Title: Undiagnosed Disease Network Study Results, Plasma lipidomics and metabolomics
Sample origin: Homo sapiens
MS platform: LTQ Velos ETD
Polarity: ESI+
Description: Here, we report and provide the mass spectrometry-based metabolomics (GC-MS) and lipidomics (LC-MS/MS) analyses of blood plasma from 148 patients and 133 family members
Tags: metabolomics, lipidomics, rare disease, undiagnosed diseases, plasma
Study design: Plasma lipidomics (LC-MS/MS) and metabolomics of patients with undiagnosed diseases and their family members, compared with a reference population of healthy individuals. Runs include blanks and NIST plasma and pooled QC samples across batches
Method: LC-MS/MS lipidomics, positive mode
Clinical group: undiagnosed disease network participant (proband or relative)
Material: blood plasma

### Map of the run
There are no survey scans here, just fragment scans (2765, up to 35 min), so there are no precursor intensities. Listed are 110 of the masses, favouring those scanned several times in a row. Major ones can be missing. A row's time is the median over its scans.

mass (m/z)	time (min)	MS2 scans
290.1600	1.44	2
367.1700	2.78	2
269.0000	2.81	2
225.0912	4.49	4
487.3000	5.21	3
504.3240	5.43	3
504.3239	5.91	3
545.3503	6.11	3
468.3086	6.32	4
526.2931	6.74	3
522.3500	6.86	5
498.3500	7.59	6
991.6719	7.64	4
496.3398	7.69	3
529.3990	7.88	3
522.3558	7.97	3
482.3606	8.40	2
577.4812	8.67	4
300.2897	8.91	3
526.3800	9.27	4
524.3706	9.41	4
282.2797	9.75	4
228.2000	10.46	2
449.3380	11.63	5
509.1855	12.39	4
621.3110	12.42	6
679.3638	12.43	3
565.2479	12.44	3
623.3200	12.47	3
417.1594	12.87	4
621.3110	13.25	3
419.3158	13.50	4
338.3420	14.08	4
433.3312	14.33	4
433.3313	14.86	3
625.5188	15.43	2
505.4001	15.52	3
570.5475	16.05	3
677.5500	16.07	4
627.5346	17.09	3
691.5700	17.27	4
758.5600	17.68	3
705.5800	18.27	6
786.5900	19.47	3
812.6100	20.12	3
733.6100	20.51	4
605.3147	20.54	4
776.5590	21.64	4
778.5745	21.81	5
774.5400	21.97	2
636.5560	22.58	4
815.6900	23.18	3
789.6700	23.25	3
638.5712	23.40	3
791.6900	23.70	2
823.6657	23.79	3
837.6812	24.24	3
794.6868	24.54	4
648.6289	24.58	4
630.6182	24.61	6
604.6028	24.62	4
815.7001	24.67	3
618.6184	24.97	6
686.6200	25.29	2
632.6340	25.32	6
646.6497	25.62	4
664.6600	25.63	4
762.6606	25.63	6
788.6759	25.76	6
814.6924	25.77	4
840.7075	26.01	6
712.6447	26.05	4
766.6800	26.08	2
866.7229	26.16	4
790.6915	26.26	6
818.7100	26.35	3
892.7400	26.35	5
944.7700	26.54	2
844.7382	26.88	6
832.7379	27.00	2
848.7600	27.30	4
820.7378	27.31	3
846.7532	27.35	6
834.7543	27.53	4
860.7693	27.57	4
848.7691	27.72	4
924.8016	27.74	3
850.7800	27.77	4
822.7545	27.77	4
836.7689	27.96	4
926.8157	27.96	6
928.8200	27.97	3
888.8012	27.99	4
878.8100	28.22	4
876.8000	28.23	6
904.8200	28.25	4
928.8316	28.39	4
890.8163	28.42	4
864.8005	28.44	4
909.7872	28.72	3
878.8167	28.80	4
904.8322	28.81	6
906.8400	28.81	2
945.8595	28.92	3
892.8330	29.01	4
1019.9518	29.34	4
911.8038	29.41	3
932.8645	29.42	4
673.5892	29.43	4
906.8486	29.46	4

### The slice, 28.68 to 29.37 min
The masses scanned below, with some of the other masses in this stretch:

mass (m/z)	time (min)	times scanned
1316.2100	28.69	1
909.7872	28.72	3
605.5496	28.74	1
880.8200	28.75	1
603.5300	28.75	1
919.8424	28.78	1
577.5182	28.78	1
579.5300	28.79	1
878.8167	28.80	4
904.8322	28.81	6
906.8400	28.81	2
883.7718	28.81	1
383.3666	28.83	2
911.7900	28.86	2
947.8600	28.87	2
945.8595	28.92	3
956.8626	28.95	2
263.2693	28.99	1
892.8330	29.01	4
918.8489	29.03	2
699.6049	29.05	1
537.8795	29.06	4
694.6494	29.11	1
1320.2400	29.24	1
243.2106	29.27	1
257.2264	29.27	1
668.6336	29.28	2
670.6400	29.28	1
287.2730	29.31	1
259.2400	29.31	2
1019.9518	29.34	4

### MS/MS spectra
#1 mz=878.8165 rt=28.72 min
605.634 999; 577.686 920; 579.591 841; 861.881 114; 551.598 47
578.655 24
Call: Best ion formula, uncertain: C55H108NO6+. A better scan would help confirm this.

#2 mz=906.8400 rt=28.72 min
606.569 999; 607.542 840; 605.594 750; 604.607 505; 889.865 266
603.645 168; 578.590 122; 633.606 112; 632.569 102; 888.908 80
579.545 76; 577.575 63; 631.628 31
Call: Best ion formula, uncertain: C57H110NO6+. What was isolated is the M+2 isotope of that ion.

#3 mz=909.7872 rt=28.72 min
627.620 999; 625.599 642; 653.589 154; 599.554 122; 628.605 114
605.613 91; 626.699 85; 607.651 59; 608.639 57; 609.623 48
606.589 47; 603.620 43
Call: The ion is C57H106NaO6+. A better scan would help confirm this.

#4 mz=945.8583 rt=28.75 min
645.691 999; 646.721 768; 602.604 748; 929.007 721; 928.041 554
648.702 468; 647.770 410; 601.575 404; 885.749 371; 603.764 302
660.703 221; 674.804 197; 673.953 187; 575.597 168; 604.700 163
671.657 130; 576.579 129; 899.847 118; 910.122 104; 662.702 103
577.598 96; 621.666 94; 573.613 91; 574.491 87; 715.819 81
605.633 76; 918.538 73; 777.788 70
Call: Best ion formula, uncertain: C59H113N2O6+. Another ion of the same compound would help confirm this.

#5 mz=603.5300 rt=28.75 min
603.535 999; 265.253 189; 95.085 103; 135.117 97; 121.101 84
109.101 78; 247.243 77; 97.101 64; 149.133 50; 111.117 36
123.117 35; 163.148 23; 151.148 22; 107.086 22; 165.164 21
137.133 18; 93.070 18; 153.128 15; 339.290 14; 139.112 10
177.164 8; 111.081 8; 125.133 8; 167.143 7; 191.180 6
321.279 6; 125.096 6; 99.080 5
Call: Small ions: 165.164 C12H21+, 163.148 C12H19+, 153.128 C10H17O+, 151.148 C11H19+, 149.133 C11H17+, 139.112 C9H15O+, 137.133 C10H17+, 135.117 C10H15+, 123.117 C9H15+, 121.101 C9H13+, 111.117 C8H15+, 109.101 C8H13+, 107.086 C8H11+, 97.101 C7H13+, 95.085 C7H11+, 93.070 C7H9+.

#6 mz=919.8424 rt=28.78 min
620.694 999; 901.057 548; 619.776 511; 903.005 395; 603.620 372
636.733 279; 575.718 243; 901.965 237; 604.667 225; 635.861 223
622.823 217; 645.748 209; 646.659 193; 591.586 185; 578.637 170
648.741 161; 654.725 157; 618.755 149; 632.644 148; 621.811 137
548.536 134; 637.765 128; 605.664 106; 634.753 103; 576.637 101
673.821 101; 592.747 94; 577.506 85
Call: Best ion formula, uncertain: C57H111N2O6+. Another ion of the same compound would help confirm this.

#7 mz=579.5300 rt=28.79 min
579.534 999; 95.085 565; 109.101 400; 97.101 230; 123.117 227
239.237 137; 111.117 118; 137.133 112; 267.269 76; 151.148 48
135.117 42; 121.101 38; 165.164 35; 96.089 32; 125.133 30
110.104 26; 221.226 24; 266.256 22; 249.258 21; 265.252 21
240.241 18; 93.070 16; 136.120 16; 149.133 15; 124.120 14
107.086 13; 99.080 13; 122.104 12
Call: Small ions: 165.164 C12H21+, 151.148 C11H19+, 137.133 C10H17+, 135.117 C10H15+, 125.133 C9H17+, 123.117 C9H15+, 121.101 C9H13+, 111.117 C8H15+, 109.101 C8H13+, 97.101 C7H13+, 95.085 C7H11+.

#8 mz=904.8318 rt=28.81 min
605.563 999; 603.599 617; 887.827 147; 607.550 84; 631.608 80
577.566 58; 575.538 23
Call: Best ion formula, uncertain: C57H110NO6+. A better scan would help confirm this.

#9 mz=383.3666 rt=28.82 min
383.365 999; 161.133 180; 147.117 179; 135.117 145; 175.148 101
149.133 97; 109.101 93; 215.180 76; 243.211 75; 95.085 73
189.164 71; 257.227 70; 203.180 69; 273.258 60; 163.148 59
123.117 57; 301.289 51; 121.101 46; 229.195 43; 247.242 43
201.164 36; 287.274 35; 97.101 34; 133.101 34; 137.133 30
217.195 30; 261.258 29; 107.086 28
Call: The ion is C28H47+. Likely class: Steroids and steroid derivatives.
Peaks: 383.365 precursor; 301.289 C22H37+ (loss of C6H10); 287.274 C21H35+ (loss of C7H12); 273.258 C20H33+; 261.258 C19H33+; 257.227 C19H29+; 247.242 C18H31+; 243.211 C18H27+; 229.195 C17H25+; 217.195 C16H25+; 215.180 C16H23+; 203.180 C15H23+; 201.164 C15H21+; 189.164 C14H21+; 175.148 C13H19+; 163.148 C12H19+; 161.133 C12H17+; 149.133 C11H17+; 147.117 C11H15+; 137.133 C10H17+; 135.117 C10H15+; 133.101 C10H13+; 123.117 C9H15+; 121.101 C9H13+; 109.101 C8H13+; 107.086 C8H11+; 97.101 C7H13+; 95.085 C7H11+

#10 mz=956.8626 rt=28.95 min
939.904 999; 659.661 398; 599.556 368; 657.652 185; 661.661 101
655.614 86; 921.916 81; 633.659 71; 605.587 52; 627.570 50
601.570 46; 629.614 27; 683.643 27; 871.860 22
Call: Best ion formula, uncertain: C61H114NO6+.

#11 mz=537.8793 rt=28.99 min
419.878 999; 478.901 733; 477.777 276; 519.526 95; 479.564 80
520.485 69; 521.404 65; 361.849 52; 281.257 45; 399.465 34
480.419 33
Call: Likely inorganic or metal-containing ion. A better scan would help confirm this.

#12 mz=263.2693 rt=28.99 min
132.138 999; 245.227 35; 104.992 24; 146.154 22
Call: Best ion formula, uncertain: C14H35N2O2+.
Peaks: 132.138 C7H18NO+

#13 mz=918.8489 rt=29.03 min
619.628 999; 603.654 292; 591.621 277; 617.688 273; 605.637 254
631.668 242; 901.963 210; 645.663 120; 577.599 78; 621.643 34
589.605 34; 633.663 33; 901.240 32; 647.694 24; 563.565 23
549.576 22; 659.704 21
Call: The ion is C58H112NO6+. A better scan would help confirm this.

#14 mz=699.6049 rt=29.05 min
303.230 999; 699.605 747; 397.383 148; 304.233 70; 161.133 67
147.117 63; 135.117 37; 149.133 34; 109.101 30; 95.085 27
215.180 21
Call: [M+Na]+ of C47H80O2; probably SE 29:1/18:2, CCCCCC=CCC=CCCCCCCCC(=O)OC1CCC2(C)C(=CCC3C2CCC2(C)C(C(C)CCC(CC)C(C)C)CCC32)C1 or a near isomer. Likely class: Steroids and steroid derivatives.
Peaks: 699.605 precursor; 397.383 C29H49+; 303.230 C18H32NaO2+; 161.133 C12H17+; 147.117 C11H15+

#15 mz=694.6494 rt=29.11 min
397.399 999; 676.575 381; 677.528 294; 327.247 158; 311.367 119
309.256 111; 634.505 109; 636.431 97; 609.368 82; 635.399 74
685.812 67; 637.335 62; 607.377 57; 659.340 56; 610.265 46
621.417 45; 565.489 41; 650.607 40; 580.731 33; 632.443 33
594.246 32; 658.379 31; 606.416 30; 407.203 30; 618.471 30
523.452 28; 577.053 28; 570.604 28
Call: Comes out with scan 14, and the two masses fit one molecule, C47H80O2, as [M+Na]+ there and [M+NH4]+ here. So this ion is probably C47H84NO2+.

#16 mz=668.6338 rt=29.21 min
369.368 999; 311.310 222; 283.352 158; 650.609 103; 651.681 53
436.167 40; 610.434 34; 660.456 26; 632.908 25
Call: The ion is C45H82NO2+. A better scan would help confirm this. Much of the strong signal is not assigned to this ion.

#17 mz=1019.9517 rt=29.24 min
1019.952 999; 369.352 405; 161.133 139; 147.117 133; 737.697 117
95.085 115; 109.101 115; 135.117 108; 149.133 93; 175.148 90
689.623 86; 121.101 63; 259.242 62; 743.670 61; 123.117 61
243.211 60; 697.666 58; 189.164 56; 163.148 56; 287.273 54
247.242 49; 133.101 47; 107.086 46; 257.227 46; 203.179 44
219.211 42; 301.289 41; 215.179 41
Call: C72H123O2+; most likely C72H122O2 as [M+H]+. No structure assigned. A better scan would help confirm this.
Structure candidates for C72H122O2 [M+H]+, most likely first: CC(C)CCCC(C)C1CCC2C3CC=C4CC(CCCCCCCCC=CCCCCCCCC(=O)OC5CCC6(C)C(=CCC7C6CCC6(C)C(C(C)CCCC(C)C)CCC76)C5)CCC4(C)C3CCC12C: 0.25; not listed: 0.75
Peaks: 1019.952 precursor; 743.670 C52H87O2+; 737.697 C54H89+; 697.666 C51H85+; 689.623 C48H81O2+; 369.352 C27H45+; 301.289 C22H37+; 287.273 C21H35+; 259.242 C19H31+; 257.227 C19H29+; 247.242 C18H31+; 243.211 C18H27+; 219.211 C16H27+; 215.179 C16H23+; 203.179 C15H23+; 189.164 C14H21+; 175.148 C13H19+; 163.148 C12H19+; 161.133 C12H17+; 149.133 C11H17+; 147.117 C11H15+; 135.117 C10H15+; 133.101 C10H13+; 123.117 C9H15+; 121.101 C9H13+; 109.101 C8H13+; 107.086 C8H11+; 95.085 C7H11+

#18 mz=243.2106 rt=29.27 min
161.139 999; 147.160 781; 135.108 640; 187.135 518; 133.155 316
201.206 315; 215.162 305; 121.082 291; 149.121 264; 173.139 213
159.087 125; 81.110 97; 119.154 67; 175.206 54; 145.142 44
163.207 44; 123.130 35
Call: The ion is C18H27+. A better scan would help confirm this. Much of the strong signal is not assigned to this ion.

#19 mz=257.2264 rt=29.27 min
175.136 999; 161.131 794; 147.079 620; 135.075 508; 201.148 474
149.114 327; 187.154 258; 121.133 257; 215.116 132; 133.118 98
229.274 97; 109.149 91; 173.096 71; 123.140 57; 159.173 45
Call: The ion is C19H29+. A better scan would help confirm this. Much of the strong signal is not assigned to this ion.

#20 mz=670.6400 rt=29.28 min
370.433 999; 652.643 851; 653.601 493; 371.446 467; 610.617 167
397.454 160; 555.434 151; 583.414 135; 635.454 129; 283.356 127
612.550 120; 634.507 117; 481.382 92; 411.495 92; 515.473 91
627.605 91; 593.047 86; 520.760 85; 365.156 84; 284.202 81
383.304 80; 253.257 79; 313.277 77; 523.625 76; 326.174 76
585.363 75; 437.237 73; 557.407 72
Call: Best ion formula, uncertain: C45H82NO2+. What was isolated is the M+2 isotope of that ion.

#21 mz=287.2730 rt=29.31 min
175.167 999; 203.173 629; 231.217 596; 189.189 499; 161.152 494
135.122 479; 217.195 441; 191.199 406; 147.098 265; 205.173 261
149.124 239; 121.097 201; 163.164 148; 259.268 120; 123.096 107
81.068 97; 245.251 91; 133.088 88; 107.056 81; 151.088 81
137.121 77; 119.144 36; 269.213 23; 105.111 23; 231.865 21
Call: The ion is C21H35+. A better scan would help confirm this. Much of the strong signal is not assigned to this ion.

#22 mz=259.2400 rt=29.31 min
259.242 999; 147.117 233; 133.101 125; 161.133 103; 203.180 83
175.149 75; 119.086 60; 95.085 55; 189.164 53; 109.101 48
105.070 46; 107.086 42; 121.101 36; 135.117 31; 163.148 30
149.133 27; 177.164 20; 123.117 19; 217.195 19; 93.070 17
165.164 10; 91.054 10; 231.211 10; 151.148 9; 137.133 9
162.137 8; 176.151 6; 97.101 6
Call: Small ions: 123.117 C9H15+, 109.101 C8H13+, 105.070 C8H9+, 95.085 C7H11+, 93.070 C7H9+.

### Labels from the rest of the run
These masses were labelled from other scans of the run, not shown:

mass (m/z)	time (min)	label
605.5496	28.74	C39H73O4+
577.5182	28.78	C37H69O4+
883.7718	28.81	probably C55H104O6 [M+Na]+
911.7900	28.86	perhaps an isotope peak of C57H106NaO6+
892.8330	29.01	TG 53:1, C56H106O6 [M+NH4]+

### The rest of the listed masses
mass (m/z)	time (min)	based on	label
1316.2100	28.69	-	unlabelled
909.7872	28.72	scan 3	probably C57H106NaO6+
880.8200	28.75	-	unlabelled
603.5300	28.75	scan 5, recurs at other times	unlabelled (perhaps background, or a peak's tail)
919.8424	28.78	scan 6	tentatively C57H111N2O6+
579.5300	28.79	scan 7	unlabelled
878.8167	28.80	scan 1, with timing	probably [M+NH4]+ of the molecule that gives 883.7718 (C55H104O6)
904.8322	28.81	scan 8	tentatively C57H110NO6+
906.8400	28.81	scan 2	perhaps an isotope peak of C57H110NO6+
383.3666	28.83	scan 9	C28H47+
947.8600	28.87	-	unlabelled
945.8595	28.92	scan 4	tentatively C59H113N2O6+
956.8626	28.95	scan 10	tentatively C61H114NO6+
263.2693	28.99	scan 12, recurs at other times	tentatively C14H35N2O2+ (perhaps background, or a peak's tail)
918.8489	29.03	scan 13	probably C58H112NO6+
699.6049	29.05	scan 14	likely SE 29:1/18:2 or an isomer, C47H80O2 [M+Na]+
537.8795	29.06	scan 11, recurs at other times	probably an inorganic or metal-containing ion (perhaps background, or a peak's tail)
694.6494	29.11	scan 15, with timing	probably [M+NH4]+ of the molecule that gives 699.6049 (likely SE 29:1/18:2 or an isomer)
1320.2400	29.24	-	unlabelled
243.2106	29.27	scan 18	probably C18H27+ (the spectrum may be mixed)
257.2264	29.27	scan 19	probably C19H29+ (the spectrum may be mixed)
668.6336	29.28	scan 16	probably C45H82NO2+ (the spectrum may be mixed)
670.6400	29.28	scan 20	perhaps an isotope peak of C45H82NO2+
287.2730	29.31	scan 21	probably C21H35+ (the spectrum may be mixed)
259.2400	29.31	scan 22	unlabelled
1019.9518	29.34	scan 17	probably C72H122O2 [M+H]+

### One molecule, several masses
- At 28.81 min, 2 masses probably come from one molecule, C55H104O6: 883.7718 [M+Na]+ and 878.8167 [M+NH4]+.
- At 29.05 min, 2 masses probably come from one molecule, likely SE 29:1/18:2 or an isomer (C47H80O2): 699.6049 [M+Na]+ and 694.6494 [M+NH4]+.